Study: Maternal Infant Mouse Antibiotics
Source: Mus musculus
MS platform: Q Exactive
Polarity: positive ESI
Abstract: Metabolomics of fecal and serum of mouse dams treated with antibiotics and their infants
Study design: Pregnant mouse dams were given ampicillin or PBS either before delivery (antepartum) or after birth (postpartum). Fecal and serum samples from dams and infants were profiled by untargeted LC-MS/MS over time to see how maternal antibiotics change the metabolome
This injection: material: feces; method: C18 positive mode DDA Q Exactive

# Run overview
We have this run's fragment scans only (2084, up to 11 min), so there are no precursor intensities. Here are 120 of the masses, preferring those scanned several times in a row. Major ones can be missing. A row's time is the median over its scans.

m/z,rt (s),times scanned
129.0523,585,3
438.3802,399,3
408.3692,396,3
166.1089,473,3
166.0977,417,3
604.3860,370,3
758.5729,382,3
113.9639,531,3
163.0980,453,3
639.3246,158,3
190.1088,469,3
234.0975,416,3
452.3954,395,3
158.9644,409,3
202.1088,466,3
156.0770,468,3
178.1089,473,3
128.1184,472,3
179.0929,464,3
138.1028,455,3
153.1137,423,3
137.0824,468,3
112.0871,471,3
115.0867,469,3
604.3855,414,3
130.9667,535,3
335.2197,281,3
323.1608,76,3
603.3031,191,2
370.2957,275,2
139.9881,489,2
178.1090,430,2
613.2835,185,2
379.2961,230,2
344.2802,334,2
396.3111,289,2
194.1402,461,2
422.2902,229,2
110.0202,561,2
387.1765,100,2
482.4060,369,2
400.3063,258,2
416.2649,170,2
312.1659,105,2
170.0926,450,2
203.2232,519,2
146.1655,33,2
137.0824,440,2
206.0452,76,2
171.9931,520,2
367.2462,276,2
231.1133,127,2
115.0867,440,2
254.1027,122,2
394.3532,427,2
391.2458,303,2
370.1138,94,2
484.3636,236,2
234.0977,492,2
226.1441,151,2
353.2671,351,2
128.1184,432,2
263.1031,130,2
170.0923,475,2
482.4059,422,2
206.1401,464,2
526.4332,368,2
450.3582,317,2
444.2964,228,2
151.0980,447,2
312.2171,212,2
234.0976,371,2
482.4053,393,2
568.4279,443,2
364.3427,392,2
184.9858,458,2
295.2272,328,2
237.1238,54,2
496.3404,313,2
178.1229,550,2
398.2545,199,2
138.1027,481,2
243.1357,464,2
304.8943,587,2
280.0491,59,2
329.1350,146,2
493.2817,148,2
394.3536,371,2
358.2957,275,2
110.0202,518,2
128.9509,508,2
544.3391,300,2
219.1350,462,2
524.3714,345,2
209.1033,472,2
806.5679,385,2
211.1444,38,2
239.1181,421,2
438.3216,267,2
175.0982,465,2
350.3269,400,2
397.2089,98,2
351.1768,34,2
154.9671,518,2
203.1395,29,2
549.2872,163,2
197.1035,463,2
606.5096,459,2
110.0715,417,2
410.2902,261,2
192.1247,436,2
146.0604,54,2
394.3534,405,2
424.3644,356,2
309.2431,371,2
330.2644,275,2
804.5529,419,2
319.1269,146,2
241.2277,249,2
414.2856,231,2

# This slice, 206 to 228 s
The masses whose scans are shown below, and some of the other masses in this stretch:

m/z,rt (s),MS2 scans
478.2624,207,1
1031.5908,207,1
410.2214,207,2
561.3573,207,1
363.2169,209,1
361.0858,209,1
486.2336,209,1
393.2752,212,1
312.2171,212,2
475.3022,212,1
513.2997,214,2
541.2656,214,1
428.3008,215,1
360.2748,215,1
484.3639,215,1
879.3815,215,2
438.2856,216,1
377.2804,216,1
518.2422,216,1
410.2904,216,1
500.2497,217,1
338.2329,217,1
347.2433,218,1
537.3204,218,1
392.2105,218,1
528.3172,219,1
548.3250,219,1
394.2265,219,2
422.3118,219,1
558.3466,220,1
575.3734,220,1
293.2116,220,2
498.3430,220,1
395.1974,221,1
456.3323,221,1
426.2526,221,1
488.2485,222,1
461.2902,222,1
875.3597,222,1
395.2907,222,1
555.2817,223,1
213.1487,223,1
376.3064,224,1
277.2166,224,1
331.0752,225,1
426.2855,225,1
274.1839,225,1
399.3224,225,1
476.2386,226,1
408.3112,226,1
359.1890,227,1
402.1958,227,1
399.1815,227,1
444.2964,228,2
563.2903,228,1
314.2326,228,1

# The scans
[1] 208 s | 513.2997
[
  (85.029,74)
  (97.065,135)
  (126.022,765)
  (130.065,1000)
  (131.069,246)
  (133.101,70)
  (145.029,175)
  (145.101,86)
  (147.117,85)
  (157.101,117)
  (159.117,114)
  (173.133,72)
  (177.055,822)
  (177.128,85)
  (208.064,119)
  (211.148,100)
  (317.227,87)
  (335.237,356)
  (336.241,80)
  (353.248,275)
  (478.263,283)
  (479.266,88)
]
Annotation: Ion formula probably C26H45N2O6S+. This ion alone may not settle the call. Estimated probability 0.84.

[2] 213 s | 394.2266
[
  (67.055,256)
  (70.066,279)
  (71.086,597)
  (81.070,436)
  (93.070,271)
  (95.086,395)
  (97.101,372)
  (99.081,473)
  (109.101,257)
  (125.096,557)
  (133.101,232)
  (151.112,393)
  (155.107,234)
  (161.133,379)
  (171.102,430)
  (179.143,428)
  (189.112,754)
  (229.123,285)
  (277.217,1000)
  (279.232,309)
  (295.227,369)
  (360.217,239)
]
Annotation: The ion is C18H36NO6S+. This scan alone may not settle the call. Estimated probability 0.95.

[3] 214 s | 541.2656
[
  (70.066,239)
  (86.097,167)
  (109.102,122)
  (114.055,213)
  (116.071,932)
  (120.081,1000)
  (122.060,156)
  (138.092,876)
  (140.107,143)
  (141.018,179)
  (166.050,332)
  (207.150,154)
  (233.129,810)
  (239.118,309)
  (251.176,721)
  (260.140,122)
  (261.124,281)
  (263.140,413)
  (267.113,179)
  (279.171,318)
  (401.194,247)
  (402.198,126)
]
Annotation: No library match. Formula: undetermined. Low-mass fragments fit 138.092 C8H12NO+, 120.081 C8H10N+, 116.071 C5H10NO2+, 114.055 C5H8NO2+, 70.066 C4H8N+.

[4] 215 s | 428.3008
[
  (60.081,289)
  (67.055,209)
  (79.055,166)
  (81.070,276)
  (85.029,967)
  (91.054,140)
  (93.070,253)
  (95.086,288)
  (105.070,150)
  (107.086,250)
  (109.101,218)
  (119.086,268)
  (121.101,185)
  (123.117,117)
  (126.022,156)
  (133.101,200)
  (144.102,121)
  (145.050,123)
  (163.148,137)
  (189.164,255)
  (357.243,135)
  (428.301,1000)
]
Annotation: acylcarnitine; CAR 16:2;O2; C23H41NO6; [M+H]+.

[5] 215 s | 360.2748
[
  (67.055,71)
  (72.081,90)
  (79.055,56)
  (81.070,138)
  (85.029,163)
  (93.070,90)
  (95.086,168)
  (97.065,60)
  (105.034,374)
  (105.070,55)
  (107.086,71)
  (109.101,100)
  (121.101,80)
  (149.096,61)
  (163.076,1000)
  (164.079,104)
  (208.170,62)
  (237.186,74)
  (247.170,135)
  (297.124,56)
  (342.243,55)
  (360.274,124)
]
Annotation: C19H38NO5+; most likely C19H34O5 as [M+NH4]+. No structure assigned. Estimated probability 0.85.

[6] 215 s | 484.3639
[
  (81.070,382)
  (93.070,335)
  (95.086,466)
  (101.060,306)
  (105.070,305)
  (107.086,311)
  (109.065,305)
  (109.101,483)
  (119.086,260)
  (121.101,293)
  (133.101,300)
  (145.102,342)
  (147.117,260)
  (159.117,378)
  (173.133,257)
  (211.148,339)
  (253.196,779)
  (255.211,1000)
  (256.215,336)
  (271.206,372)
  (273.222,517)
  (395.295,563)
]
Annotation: Assigned ions: 395.295 C27H39O2+, 255.211 C19H27+, 253.196 C19H25+. C27H50NO6+; most likely C27H46O6 as [M+NH4]+. No structure assigned. Estimated probability 0.89. Likely class: Steroids and steroid derivatives.

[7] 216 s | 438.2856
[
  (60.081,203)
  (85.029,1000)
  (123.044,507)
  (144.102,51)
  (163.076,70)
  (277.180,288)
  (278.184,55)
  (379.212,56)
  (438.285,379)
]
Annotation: Fragment formulas: 379.212 C21H31O6+, 277.180 C17H25O3+, 163.076 C10H11O2+, 123.044 C7H7O2+, 85.029 C4H5O2+, 60.081 C3H10N+. [M+H]+ of CAR 17:4;O2, C24H39NO6 (rule-based lipid annotation).

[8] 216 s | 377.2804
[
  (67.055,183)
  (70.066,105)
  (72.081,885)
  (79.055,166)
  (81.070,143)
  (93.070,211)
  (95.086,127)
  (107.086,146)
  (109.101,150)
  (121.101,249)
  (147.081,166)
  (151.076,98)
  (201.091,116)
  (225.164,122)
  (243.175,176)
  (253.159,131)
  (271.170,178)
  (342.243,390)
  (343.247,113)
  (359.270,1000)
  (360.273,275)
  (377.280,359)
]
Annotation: Fragments: 359.270 C22H35N2O2+, 342.243 C22H32NO2+, 121.101 C9H13+, 93.070 C7H9+, 72.081 C4H10N+, 67.055 C5H7+. C22H37N2O3+; most likely C22H36N2O3 as [M+H]+. No structure assigned. Estimated probability 0.95.

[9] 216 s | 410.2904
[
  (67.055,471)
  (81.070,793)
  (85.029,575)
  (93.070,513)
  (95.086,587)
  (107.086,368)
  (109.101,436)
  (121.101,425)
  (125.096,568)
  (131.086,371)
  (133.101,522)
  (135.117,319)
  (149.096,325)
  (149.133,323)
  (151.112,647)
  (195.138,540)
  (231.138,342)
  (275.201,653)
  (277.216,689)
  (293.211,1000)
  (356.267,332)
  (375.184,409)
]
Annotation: C23H40NO5+; most likely C23H36O5 as [M+NH4]+. No structure assigned. This scan alone may not settle the call. Estimated probability 0.72.
Possible structures for C23H36O5 [M+NH4]+ (probability):
20,22-dihydrodigoxigenin, CC12CCC(O)CC1CCC1C2CC(O)C2(C)C(C3COC(=O)C3)CCC12O, p=29%
CC(CC(=O)O)C1CCC2C3C(O)CC4CC(=O)CCC4(C)C3CC(O)C12C, p=3%
something else, p=68%

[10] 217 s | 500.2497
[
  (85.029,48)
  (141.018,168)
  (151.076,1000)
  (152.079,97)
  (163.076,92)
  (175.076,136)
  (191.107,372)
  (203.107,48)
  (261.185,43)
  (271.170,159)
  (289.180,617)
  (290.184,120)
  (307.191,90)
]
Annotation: Fragments: 289.180 C18H25O3+, 191.107 C12H15O2+, 151.076 C9H11O2+. C24H38NO10+; most likely C24H34O10 as [M+NH4]+. No structure assigned. Estimated probability 0.99.

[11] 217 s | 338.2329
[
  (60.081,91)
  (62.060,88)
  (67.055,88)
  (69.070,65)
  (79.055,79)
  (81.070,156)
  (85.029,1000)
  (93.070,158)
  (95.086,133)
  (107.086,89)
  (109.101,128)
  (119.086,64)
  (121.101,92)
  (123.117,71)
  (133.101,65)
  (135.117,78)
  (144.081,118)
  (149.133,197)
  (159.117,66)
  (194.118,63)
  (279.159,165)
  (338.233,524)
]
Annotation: acylcarnitine; CAR 12:3; C19H31NO4; [M+H]+.

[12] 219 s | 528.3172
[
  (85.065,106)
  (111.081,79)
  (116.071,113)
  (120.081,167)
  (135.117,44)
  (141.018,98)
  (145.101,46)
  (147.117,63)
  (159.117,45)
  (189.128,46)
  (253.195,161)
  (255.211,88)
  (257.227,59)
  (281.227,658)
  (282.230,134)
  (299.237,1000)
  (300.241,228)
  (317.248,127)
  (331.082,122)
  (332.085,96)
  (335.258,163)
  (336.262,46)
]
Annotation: C27H46NO9+; most likely C27H42O9 as [M+NH4]+. No structure assigned. Estimated probability 0.94. Likely class: Steroids and steroid derivatives.

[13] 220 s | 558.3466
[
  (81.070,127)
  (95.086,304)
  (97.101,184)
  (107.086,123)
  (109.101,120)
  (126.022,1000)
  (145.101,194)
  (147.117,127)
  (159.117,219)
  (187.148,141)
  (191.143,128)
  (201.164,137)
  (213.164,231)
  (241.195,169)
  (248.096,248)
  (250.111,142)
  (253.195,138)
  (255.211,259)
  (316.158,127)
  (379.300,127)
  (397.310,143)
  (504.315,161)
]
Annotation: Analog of (((3a,7a,22S)-3,7,22-trihydroxy-24-oxocholan-24-yl)amino)ethanesulfonic acid (CC(CC(O)C(=O)NCCS(=O)(=O)O)C1CCC2C3C(O)CC4CC(O)CCC4(C)C3CCC12C); mass difference +42.0470, +C3H6. 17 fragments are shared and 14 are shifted. Likely C29H51NO7S, observed as [M+H]+. The formula is firmer than the structure.

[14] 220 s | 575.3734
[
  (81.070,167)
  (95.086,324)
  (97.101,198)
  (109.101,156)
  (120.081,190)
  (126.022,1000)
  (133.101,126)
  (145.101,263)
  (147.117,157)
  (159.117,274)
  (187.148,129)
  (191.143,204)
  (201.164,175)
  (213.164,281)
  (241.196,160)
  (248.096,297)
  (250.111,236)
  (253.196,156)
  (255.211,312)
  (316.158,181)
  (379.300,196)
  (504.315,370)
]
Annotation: Appears at about the same time as scan 13, and the two masses fit one molecule, C29H51NO7S, as [M+H]+ there and [M+NH4]+ here. Tentatively CC(CCCC(C)C1CCC2C3C(O)CC4CC(O)CCC4(C)C3CC(O)C12C)C(=O)NCCS(=O)(=O)O or a related isomer (C29H51NO7S, [M+NH4]+). Estimated probability 0.52. Likely class: Steroids and steroid derivatives.
Possible structures for C29H51NO7S [M+NH4]+ (probability):
CC(CCCC(C)C1CCC2C3C(O)CC4CC(O)CCC4(C)C3CC(O)C12C)C(=O)NCCS(=O)(=O)O, p=25%
something else, p=75%

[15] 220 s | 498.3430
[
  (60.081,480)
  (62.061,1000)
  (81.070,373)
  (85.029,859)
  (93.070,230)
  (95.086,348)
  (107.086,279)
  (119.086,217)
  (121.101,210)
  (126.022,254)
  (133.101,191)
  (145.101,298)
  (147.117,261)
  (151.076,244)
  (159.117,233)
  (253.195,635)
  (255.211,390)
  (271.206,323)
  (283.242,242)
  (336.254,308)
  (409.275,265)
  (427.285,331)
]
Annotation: Ion formula probably C27H48NO7+. Estimated probability 0.70.

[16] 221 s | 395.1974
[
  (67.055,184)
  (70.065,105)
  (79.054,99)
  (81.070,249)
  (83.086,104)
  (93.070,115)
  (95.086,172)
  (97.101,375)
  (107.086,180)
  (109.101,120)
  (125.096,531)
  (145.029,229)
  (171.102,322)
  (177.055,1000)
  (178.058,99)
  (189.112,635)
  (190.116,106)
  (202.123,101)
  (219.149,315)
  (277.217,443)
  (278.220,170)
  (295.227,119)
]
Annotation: Assigned product ions: 189.112 C9H17O4+, 177.055 C10H9O3+, 125.096 C8H13O+. C23H27N2O4+; most likely C23H26N2O4 as [M+H]+. No structure assigned. Estimated probability 0.98.
Possible structures for C23H26N2O4 [M+H]+ (probability):
COc1cc(C=CC(=O)NCCCCNC(=O)C=Cc2ccccc2)ccc1O (in silico), p=12%
COc1cc(C=CC(=O)N(CCCCN)C(=O)C=Cc2ccccc2)ccc1O (in silico), p=5%
something else, p=83%

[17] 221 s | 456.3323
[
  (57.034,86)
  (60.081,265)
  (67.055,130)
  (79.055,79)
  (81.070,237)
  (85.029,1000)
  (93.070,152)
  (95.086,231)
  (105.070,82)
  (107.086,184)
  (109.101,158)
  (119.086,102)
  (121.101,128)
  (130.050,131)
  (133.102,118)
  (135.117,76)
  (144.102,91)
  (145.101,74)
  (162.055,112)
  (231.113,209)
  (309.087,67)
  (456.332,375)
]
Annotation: Peaks explained: 85.029 C4H5O2+, 81.070 C6H9+, 60.081 C3H10N+. [M+H]+ of CAR 18:2;O2, C25H45NO6 (rule-based lipid annotation). Only the carbons, unsaturation and extra oxygens of the chain are known.

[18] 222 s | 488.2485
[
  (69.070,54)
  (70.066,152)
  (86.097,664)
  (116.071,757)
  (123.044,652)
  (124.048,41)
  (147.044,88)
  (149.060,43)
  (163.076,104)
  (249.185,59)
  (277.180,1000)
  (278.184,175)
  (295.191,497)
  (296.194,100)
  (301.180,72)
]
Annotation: The ion is C23H38NO10+. Estimated probability 0.98.

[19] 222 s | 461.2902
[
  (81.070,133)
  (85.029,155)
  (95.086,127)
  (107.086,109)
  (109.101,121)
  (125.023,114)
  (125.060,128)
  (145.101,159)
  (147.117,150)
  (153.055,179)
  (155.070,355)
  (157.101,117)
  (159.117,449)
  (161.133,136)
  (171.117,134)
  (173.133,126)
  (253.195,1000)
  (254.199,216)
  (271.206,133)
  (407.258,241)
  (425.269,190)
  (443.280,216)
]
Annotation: The ion is C27H41O6+. Estimated probability 0.99. Likely class: Steroids and steroid derivatives.

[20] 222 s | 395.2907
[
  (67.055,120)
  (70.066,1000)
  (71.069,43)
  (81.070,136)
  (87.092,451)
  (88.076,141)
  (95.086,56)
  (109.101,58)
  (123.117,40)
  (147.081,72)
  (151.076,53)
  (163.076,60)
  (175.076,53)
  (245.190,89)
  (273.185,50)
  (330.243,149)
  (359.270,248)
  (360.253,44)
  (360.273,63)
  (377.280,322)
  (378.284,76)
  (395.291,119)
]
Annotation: C22H39N2O4+; most likely C22H38N2O4 as [M+H]+. No structure assigned. Estimated probability 0.84.

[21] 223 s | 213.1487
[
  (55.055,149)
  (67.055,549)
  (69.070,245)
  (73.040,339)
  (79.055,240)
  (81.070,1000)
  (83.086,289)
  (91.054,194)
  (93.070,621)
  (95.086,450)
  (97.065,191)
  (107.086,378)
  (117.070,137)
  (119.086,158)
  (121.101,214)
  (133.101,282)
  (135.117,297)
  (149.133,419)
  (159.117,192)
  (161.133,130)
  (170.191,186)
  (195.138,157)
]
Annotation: The ion is C12H21O3+. Estimated probability 1.00.

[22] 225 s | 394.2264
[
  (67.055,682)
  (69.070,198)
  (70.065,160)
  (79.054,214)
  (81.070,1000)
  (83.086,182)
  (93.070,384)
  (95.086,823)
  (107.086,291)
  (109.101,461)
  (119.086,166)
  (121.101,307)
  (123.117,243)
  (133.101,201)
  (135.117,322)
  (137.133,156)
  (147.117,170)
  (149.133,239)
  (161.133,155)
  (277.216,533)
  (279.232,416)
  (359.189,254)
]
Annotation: C18H36NO6S+; most likely C18H32O6S as [M+NH4]+. No structure assigned. Estimated probability 0.91. Likely class: Fatty Acyls.

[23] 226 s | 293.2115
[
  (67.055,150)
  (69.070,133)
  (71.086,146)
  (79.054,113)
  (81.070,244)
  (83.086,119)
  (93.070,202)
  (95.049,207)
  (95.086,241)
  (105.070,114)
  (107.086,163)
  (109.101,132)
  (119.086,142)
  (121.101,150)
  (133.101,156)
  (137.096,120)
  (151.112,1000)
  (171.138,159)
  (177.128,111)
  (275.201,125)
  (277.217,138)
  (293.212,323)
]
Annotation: Fragments: 151.112 C10H15O+, 81.070 C6H9+. The ion is C18H29O3+. Estimated probability 1.00.

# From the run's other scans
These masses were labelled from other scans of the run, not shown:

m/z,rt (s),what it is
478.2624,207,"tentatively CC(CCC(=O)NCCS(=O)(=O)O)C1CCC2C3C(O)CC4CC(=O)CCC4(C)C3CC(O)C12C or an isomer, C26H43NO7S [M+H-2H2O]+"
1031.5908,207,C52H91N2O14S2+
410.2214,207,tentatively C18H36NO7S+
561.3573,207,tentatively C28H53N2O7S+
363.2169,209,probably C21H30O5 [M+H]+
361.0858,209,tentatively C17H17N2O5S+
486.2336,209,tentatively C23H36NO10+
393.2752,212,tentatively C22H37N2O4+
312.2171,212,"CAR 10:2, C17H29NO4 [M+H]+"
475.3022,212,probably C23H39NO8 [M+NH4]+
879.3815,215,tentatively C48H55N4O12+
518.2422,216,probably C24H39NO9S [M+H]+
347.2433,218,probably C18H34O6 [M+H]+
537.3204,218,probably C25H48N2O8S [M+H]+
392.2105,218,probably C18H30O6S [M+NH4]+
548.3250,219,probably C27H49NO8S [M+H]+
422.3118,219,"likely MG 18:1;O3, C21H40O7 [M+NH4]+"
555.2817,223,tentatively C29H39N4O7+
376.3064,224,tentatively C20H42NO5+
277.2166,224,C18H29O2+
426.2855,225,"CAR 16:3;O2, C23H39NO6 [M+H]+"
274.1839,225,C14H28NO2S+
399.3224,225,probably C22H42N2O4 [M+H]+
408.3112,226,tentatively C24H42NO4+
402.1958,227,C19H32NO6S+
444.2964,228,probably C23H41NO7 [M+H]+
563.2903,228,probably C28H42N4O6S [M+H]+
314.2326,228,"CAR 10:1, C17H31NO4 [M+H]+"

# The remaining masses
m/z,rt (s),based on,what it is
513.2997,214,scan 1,tentatively C26H45N2O6S+
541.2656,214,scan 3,unassigned
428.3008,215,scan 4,"CAR 16:2;O2, C23H41NO6 [M+H]+"
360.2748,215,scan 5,probably C19H34O5 [M+NH4]+
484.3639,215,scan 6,probably C27H46O6 [M+NH4]+
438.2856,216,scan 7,"CAR 17:4;O2, C24H39NO6 [M+H]+"
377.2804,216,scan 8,probably C22H36N2O3 [M+H]+
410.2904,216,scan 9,probably C23H36O5 [M+NH4]+
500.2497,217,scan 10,probably C24H34O10 [M+NH4]+
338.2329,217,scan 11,"CAR 12:3, C19H31NO4 [M+H]+"
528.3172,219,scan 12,probably C27H42O9 [M+NH4]+
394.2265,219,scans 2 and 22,probably C18H32O6S [M+NH4]+
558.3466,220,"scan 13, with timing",probably [M+H]+ of the molecule that gives 575.3734 (C29H51NO7S)
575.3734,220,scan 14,"tentatively CC(CCCC(C)C1CCC2C3C(O)CC4CC(O)CCC4(C)C3CC(O)C12C)C(=O)NCCS(=O)(=O)O or an isomer, C29H51NO7S [M+NH4]+"
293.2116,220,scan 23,C18H29O3+
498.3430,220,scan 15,tentatively C27H48NO7+
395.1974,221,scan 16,probably C23H26N2O4 [M+H]+
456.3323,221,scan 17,"CAR 18:2;O2, C25H45NO6 [M+H]+"
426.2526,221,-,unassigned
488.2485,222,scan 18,C23H38NO10+
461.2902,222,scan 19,C27H41O6+
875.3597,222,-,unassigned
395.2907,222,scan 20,probably C22H38N2O4 [M+H]+
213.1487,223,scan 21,C12H21O3+
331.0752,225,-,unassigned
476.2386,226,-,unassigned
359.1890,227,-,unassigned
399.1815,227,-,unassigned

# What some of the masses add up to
- At 220 s, 2 masses probably come from one molecule, tentatively CC(CCCC(C)C1CCC2C3C(O)CC4CC(O)CCC4(C)C3CC(O)C12C)C(=O)NCCS(=O)(=O)O or an isomer (C29H51NO7S): 575.3734 [M+NH4]+ and 558.3466 [M+H]+.